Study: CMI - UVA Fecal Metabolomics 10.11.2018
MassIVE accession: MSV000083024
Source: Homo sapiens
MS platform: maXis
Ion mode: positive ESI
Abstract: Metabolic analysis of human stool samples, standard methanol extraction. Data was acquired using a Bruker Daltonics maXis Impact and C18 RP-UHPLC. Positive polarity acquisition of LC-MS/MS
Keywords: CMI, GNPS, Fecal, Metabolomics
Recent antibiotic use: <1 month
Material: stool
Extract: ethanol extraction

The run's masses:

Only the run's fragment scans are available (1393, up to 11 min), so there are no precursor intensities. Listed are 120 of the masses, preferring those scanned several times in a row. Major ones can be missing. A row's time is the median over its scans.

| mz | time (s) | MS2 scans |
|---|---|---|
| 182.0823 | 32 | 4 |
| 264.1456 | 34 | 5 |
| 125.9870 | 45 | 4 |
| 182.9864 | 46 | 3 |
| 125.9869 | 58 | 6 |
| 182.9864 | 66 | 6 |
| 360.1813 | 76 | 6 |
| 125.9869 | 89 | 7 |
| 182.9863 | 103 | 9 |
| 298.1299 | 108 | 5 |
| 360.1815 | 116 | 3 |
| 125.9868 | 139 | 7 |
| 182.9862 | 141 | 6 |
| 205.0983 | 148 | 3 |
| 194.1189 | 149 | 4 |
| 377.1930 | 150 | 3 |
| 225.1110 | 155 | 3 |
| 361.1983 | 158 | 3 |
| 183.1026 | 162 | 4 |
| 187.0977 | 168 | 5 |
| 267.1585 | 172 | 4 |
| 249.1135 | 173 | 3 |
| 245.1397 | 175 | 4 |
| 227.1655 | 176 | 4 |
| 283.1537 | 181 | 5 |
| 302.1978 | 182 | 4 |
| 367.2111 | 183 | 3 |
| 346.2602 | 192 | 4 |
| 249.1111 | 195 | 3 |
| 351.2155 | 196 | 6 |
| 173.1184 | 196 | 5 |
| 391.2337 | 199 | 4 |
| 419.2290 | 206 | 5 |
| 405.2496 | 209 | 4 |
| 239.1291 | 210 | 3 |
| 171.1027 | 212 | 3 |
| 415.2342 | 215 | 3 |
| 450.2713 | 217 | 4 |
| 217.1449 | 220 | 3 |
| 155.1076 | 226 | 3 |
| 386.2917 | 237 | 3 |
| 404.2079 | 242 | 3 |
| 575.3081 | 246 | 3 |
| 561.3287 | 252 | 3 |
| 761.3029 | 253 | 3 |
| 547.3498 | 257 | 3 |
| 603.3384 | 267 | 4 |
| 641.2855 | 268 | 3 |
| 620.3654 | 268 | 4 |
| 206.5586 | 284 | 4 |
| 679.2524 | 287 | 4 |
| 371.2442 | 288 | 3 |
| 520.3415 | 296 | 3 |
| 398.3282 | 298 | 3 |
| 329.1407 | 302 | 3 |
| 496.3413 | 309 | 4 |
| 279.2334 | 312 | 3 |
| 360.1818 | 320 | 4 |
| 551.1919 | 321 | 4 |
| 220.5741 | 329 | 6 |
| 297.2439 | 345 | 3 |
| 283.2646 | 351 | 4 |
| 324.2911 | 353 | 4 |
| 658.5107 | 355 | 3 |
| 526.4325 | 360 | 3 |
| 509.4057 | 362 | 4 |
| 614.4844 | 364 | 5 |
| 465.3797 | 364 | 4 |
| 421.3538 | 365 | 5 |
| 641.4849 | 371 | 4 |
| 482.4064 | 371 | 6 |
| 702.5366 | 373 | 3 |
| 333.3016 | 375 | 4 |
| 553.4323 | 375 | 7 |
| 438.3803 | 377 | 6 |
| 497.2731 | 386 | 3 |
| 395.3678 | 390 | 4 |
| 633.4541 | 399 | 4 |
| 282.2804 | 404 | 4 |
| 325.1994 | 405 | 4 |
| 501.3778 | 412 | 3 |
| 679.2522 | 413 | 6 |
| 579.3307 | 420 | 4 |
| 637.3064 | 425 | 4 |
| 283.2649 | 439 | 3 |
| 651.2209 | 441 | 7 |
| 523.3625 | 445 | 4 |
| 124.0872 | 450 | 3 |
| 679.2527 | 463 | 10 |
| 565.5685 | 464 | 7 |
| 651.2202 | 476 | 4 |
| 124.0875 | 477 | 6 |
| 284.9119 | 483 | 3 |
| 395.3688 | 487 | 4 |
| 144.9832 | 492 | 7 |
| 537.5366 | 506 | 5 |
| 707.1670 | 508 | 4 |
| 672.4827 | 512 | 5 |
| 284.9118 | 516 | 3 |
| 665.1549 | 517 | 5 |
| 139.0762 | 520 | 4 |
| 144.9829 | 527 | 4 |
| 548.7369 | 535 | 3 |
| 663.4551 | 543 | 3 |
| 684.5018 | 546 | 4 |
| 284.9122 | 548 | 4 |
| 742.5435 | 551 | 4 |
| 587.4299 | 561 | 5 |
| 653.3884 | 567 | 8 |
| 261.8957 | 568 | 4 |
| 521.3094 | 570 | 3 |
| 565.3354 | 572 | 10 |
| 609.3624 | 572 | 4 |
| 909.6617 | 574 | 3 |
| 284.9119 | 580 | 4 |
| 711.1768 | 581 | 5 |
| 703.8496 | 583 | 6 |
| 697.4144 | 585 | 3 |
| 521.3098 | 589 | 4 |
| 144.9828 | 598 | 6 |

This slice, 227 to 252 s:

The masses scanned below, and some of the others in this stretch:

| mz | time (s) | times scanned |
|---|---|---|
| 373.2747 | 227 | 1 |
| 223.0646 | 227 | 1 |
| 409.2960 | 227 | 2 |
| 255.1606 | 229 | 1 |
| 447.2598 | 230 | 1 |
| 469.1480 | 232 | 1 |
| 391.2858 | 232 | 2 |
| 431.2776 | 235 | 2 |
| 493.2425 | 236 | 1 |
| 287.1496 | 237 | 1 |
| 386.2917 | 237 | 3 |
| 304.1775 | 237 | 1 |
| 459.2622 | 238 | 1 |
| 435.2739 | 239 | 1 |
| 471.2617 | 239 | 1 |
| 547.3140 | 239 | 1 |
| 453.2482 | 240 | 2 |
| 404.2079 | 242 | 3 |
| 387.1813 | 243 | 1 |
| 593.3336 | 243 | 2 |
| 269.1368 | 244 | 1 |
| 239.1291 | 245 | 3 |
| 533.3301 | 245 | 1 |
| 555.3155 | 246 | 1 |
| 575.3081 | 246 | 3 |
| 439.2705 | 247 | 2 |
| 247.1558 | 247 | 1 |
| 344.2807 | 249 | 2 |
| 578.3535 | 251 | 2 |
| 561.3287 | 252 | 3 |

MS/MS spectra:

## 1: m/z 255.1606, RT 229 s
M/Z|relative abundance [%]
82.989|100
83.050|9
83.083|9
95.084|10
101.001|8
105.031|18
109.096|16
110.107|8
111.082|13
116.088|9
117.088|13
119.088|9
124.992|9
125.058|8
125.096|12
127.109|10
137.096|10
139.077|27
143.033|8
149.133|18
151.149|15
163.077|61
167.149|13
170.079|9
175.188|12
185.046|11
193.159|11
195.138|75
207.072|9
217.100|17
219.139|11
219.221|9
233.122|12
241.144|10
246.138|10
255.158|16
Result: Ion formula probably C14H23O4+. Some main peaks are unassigned, so the spectrum may be mixed.

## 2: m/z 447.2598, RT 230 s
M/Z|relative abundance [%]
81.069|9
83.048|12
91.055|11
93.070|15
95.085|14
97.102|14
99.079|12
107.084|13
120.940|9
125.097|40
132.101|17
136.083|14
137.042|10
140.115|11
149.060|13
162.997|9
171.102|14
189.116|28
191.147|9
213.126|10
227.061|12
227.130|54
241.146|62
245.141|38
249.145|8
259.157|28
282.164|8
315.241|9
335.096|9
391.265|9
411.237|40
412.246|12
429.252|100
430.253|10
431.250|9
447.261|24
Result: Small ions: 125.097 C8H13O+, 97.102 C7H13+, 93.070 C7H9+, 91.055 C7H7+. No formula scored well. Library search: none.

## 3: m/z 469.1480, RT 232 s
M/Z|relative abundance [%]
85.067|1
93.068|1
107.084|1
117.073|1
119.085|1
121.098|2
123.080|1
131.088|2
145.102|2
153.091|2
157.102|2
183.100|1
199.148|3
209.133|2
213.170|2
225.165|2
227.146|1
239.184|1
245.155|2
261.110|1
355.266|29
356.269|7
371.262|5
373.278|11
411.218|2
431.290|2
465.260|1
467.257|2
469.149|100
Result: Ion formula probably C23H26NaO9+. Another ion of the same compound would help confirm this.

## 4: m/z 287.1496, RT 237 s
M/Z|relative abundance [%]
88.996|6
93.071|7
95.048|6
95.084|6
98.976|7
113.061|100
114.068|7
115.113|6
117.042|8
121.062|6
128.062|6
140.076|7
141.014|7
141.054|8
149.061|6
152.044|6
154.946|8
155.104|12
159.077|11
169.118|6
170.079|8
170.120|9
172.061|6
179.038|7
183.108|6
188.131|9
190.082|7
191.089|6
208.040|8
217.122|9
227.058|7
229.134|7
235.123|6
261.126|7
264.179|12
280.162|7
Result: Small ions: 115.113 C7H15O+, 113.061 C6H9O2+, 93.071 C7H9+. No formula scored well. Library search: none.

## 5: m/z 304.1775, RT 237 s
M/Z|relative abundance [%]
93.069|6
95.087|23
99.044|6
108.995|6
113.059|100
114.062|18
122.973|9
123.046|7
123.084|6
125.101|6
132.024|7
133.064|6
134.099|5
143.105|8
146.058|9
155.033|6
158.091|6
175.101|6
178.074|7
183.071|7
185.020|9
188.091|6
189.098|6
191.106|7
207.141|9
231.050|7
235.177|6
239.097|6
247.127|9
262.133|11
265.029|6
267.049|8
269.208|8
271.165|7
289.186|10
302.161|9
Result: Ion formula probably C14H26NO6+. Estimated probability 0.59.
Possible structures for C14H22O6 [M+NH4]+ (probability): 0.38 C=C(C)C(=O)OCCOCCOCCOC(=O)C(=C)C; 0.62 none of these
Peaks: 95.087 = C7H11+; 99.044 = C5H7O2+; 113.059 = C6H9O2+ (loss of C8H17NO4); 123.046 = C7H7O2+

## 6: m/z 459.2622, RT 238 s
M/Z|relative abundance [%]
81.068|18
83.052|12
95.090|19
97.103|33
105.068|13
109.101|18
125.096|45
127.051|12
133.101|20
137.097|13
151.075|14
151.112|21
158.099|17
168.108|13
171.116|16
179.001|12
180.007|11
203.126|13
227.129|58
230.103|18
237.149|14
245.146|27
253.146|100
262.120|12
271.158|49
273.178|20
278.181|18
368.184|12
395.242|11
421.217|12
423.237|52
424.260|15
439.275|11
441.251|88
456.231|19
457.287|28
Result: Losses from the precursor: H2O to 441.251. Small ions: 137.097 C9H13O+, 127.051 C5H7N2O2+, 109.101 C8H13+. No formula scored well. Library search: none.

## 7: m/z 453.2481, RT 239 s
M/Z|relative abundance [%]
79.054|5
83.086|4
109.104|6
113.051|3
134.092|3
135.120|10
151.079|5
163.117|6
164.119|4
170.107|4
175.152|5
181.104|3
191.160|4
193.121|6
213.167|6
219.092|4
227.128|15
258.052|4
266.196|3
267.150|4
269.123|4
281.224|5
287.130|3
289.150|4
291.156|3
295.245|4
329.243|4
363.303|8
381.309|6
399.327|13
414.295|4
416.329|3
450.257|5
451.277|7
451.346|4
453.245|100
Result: Ion formula probably C22H38NaO8+.

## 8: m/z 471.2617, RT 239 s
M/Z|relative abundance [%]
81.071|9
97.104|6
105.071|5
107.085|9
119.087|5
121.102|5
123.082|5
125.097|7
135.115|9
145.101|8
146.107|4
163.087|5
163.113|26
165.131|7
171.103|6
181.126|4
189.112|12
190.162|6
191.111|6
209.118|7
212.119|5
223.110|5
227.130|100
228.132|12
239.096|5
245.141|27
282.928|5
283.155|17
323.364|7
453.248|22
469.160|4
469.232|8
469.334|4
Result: Ion formula probably C24H39O9+. Estimated probability 0.61.
Peaks: 81.071 = C6H9+; 105.071 = C8H9+; 107.085 = C8H11+; 119.087 = C9H11+; 121.102 = C9H13+; 123.082 = C8H11O+; 125.097 = C8H13O+; 145.101 = C11H13+; 163.113 = C11H15O+; 171.103 = C9H15O3+; 209.118 = C12H17O3+; 227.130 = C12H19O4+; 283.155 = C15H23O5+ (loss of C9H16O4)

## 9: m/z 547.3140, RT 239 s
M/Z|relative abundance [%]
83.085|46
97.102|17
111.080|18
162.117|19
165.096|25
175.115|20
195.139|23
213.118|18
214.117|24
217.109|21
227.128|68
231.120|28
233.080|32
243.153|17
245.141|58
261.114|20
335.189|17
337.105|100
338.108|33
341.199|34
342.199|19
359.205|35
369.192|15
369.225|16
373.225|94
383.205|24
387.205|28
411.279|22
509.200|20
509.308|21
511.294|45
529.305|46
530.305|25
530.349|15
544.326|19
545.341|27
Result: Losses from the precursor: H2O to 529.305, 2 H2O to 511.294. Small ions: 97.102 C7H13+, 83.085 C6H11+. No formula scored well. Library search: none.

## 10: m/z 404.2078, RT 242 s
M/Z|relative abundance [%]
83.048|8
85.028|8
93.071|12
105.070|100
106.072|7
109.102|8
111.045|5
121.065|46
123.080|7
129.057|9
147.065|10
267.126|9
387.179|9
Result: Ion formula probably C22H30NO6+. Estimated probability 0.57.
Possible structures for C22H26O6 [M+NH4]+ (probability): 0.31 Cc1ccc(C2OC3COC(c4ccc(C)cc4)OC3C(C(O)CO)O2)cc1; 0.69 none of these
Peaks: 85.028 = C4H5O2+; 93.071 = C7H9+; 105.070 = C8H9+; 109.102 = C8H13+; 111.045 = C6H7O2+; 121.065 = C8H9O+; 123.080 = C8H11O+

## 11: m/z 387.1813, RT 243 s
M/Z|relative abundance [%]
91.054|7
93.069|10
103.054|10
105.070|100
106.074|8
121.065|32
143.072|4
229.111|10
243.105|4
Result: C22H27O6+; most likely C22H26O6 as [M+H]+. No structure assigned. A better scan would help confirm this. Estimated probability 0.89.
Possible structures for C22H26O6 [M+H]+ (probability): 0.39 Cc1ccc(C2OC3COC(c4ccc(C)cc4)OC3C(C(O)CO)O2)cc1; 0.07 Cc1cccc(C2OC3COC(c4cccc(C)c4)OC3C(C(O)CO)O2)c1; 0.05 Cc1ccc(C2OC3COC(c4ccccc4C)OC3C(C(O)CO)O2)cc1; 0.49 none of these
Peaks: 91.054 = C7H7+; 103.054 = C8H7+; 105.070 = C8H9+; 121.065 = C8H9O+

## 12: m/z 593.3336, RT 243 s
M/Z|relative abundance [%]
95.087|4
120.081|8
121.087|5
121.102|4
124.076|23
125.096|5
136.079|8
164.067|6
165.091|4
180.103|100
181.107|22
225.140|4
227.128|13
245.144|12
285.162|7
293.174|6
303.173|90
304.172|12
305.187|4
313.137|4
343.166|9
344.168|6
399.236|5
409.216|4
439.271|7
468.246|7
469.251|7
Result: Tentatively Urobilinogen, CCC1=C(C)C(Cc2[nH]c(Cc3[nH]c(CC4NC(=O)C(C)=C4CC)c(C)c3CCC(=O)O)c(CCC(=O)O)c2C)NC1=O (C33H44N4O6, [M+H]+). Estimated probability 0.66.
Possible structures for C33H44N4O6 [M+H]+ (probability): 0.66 Urobilinogen, CCC1=C(C)C(Cc2[nH]c(Cc3[nH]c(CC4NC(=O)C(C)=C4CC)c(C)c3CCC(=O)O)c(CCC(=O)O)c2C)NC1=O; 0.06 CCC1=C(C)C(Cc2[nH]c(Cc3[nH]c(CC4NC(=O)C(CC)=C4C)c(C)c3CCC(=O)O)c(CCC(=O)O)c2C)NC1=O; 0.28 none of these
Peaks: 95.087 = C7H11+; 120.081 = C8H10N+; 121.087 = C5H13O3+; 121.102 = C9H13+; 124.076 = C7H10NO+; 125.096 = C8H13O+; 164.067 = C4H10N3O4+; 180.103 = C10H14NO2+; 225.140 = C15H17N2+; 227.128 = C12H19O4+; 285.162 = C17H21N2O2+; 293.174 = C12H25N2O6+; 303.173 = C17H23N2O3+; 304.172 = C21H22NO+; 305.187 = C17H25N2O3+; 343.166 = C19H23N2O4+; 344.168 = C23H22NO2+; 399.236 = C28H31O2+ (loss of C5H14N4O4); 409.216 = C24H29N2O4+ (loss of C9H16N2O2); 439.271 = C25H35N4O3+ (loss of C8H10O3); 469.251 = C30H33N2O3+

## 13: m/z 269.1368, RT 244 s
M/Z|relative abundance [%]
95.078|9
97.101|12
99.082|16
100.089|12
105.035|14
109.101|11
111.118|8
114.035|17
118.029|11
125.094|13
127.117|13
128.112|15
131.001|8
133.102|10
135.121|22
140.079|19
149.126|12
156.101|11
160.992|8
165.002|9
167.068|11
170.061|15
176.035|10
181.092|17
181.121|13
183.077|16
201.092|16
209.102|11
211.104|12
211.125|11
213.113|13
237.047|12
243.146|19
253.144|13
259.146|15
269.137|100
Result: Ion formula probably C12H22NaO5+. Another ion of the same compound would help confirm this. Some main peaks are unassigned, so the spectrum may be mixed.

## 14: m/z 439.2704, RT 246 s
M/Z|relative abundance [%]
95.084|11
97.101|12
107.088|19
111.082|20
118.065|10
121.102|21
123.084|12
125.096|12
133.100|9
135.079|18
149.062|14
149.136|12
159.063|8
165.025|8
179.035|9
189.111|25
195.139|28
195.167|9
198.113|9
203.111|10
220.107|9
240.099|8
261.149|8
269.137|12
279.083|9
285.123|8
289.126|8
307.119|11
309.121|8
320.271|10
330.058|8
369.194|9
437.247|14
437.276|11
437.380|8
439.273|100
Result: Ion formula probably C24H39O7+.

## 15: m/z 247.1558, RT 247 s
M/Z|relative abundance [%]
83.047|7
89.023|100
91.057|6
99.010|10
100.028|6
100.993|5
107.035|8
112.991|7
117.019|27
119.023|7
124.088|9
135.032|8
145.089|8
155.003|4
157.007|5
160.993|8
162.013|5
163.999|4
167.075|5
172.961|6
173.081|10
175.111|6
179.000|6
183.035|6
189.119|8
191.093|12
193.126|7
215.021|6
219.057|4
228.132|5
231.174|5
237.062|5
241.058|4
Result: C12H23O5+; most likely C12H22O5 as [M+H]+. No structure assigned. Estimated probability 0.83.
Possible structures for C12H22O5 [M+H]+ (probability): 0.31 butyl 2-(2-butoxy-2-oxoethoxy)acetate, CCCCOC(=O)COCC(=O)OCCCC; 0.14 dibutyl (s)-malate, CCCCOC(=O)CC(O)C(=O)OCCCC; 0.55 none of these
Peaks: 89.023 = C3H5O3+ (loss of C9H18O2); 107.035 = C3H7O4+ (loss of C9H16O); 117.019 = C4H5O4+ (loss of C8H18O); 173.081 = C8H13O4+ (loss of C4H10O); 191.093 = C8H15O5+ (loss of C4H8)

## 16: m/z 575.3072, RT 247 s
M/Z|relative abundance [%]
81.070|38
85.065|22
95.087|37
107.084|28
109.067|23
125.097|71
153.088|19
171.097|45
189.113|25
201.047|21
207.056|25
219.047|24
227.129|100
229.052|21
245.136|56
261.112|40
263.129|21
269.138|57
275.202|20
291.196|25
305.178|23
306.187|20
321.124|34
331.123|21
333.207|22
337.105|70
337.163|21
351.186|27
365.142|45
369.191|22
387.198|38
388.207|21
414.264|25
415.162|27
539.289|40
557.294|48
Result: The ion is C28H47O12+. A better scan would help confirm this.

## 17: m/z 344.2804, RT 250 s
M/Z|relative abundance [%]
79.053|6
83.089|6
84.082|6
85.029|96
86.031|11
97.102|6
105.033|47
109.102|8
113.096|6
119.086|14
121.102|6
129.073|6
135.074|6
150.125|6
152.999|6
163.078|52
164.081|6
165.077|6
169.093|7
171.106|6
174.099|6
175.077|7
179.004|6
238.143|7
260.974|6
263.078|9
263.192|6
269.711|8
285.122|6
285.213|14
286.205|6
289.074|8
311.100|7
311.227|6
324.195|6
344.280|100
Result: The ion is C19H38NO4+.

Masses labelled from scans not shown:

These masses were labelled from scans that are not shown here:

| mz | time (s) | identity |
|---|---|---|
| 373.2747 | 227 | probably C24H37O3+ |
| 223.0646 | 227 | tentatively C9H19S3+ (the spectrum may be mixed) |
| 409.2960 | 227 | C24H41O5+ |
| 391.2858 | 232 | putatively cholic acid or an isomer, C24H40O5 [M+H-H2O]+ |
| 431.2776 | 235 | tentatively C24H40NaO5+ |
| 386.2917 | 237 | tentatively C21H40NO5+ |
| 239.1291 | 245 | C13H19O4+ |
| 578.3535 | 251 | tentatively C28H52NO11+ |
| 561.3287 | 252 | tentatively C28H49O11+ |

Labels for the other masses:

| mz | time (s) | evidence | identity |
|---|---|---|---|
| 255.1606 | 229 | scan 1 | tentatively C14H23O4+ (the spectrum may be mixed) |
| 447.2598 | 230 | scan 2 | not assigned |
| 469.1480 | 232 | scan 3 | tentatively C23H26NaO9+ |
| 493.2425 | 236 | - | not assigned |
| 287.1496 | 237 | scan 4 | not assigned |
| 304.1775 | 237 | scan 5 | tentatively C14H26NO6+ |
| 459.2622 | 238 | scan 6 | not assigned |
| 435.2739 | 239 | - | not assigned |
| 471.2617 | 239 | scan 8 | tentatively C24H39O9+ |
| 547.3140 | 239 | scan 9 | not assigned |
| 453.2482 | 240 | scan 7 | tentatively C22H38NaO8+ |
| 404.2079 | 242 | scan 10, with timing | probably [M+NH4]+ of the molecule that gives 387.1813 (C22H26O6) |
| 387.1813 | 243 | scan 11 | probably C22H26O6 [M+H]+ |
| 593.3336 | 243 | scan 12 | tentatively Urobilinogen, C33H44N4O6 [M+H]+ |
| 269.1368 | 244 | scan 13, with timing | probably [M+Na]+ of the molecule that gives 247.1558 (C12H22O5) |
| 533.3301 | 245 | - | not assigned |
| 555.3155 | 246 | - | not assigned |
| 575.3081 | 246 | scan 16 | probably C28H47O12+ |
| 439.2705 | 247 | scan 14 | tentatively C24H39O7+ |
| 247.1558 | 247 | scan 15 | probably C12H22O5 [M+H]+ |
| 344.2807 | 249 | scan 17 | probably C19H38NO4+ |

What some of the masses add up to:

- At 243 s, 2 masses probably come from one molecule, C22H26O6: 387.1813 [M+H]+ and 404.2079 [M+NH4]+.
- At 247 s, 2 masses probably come from one molecule, C12H22O5: 247.1558 [M+H]+ and 269.1368 [M+Na]+.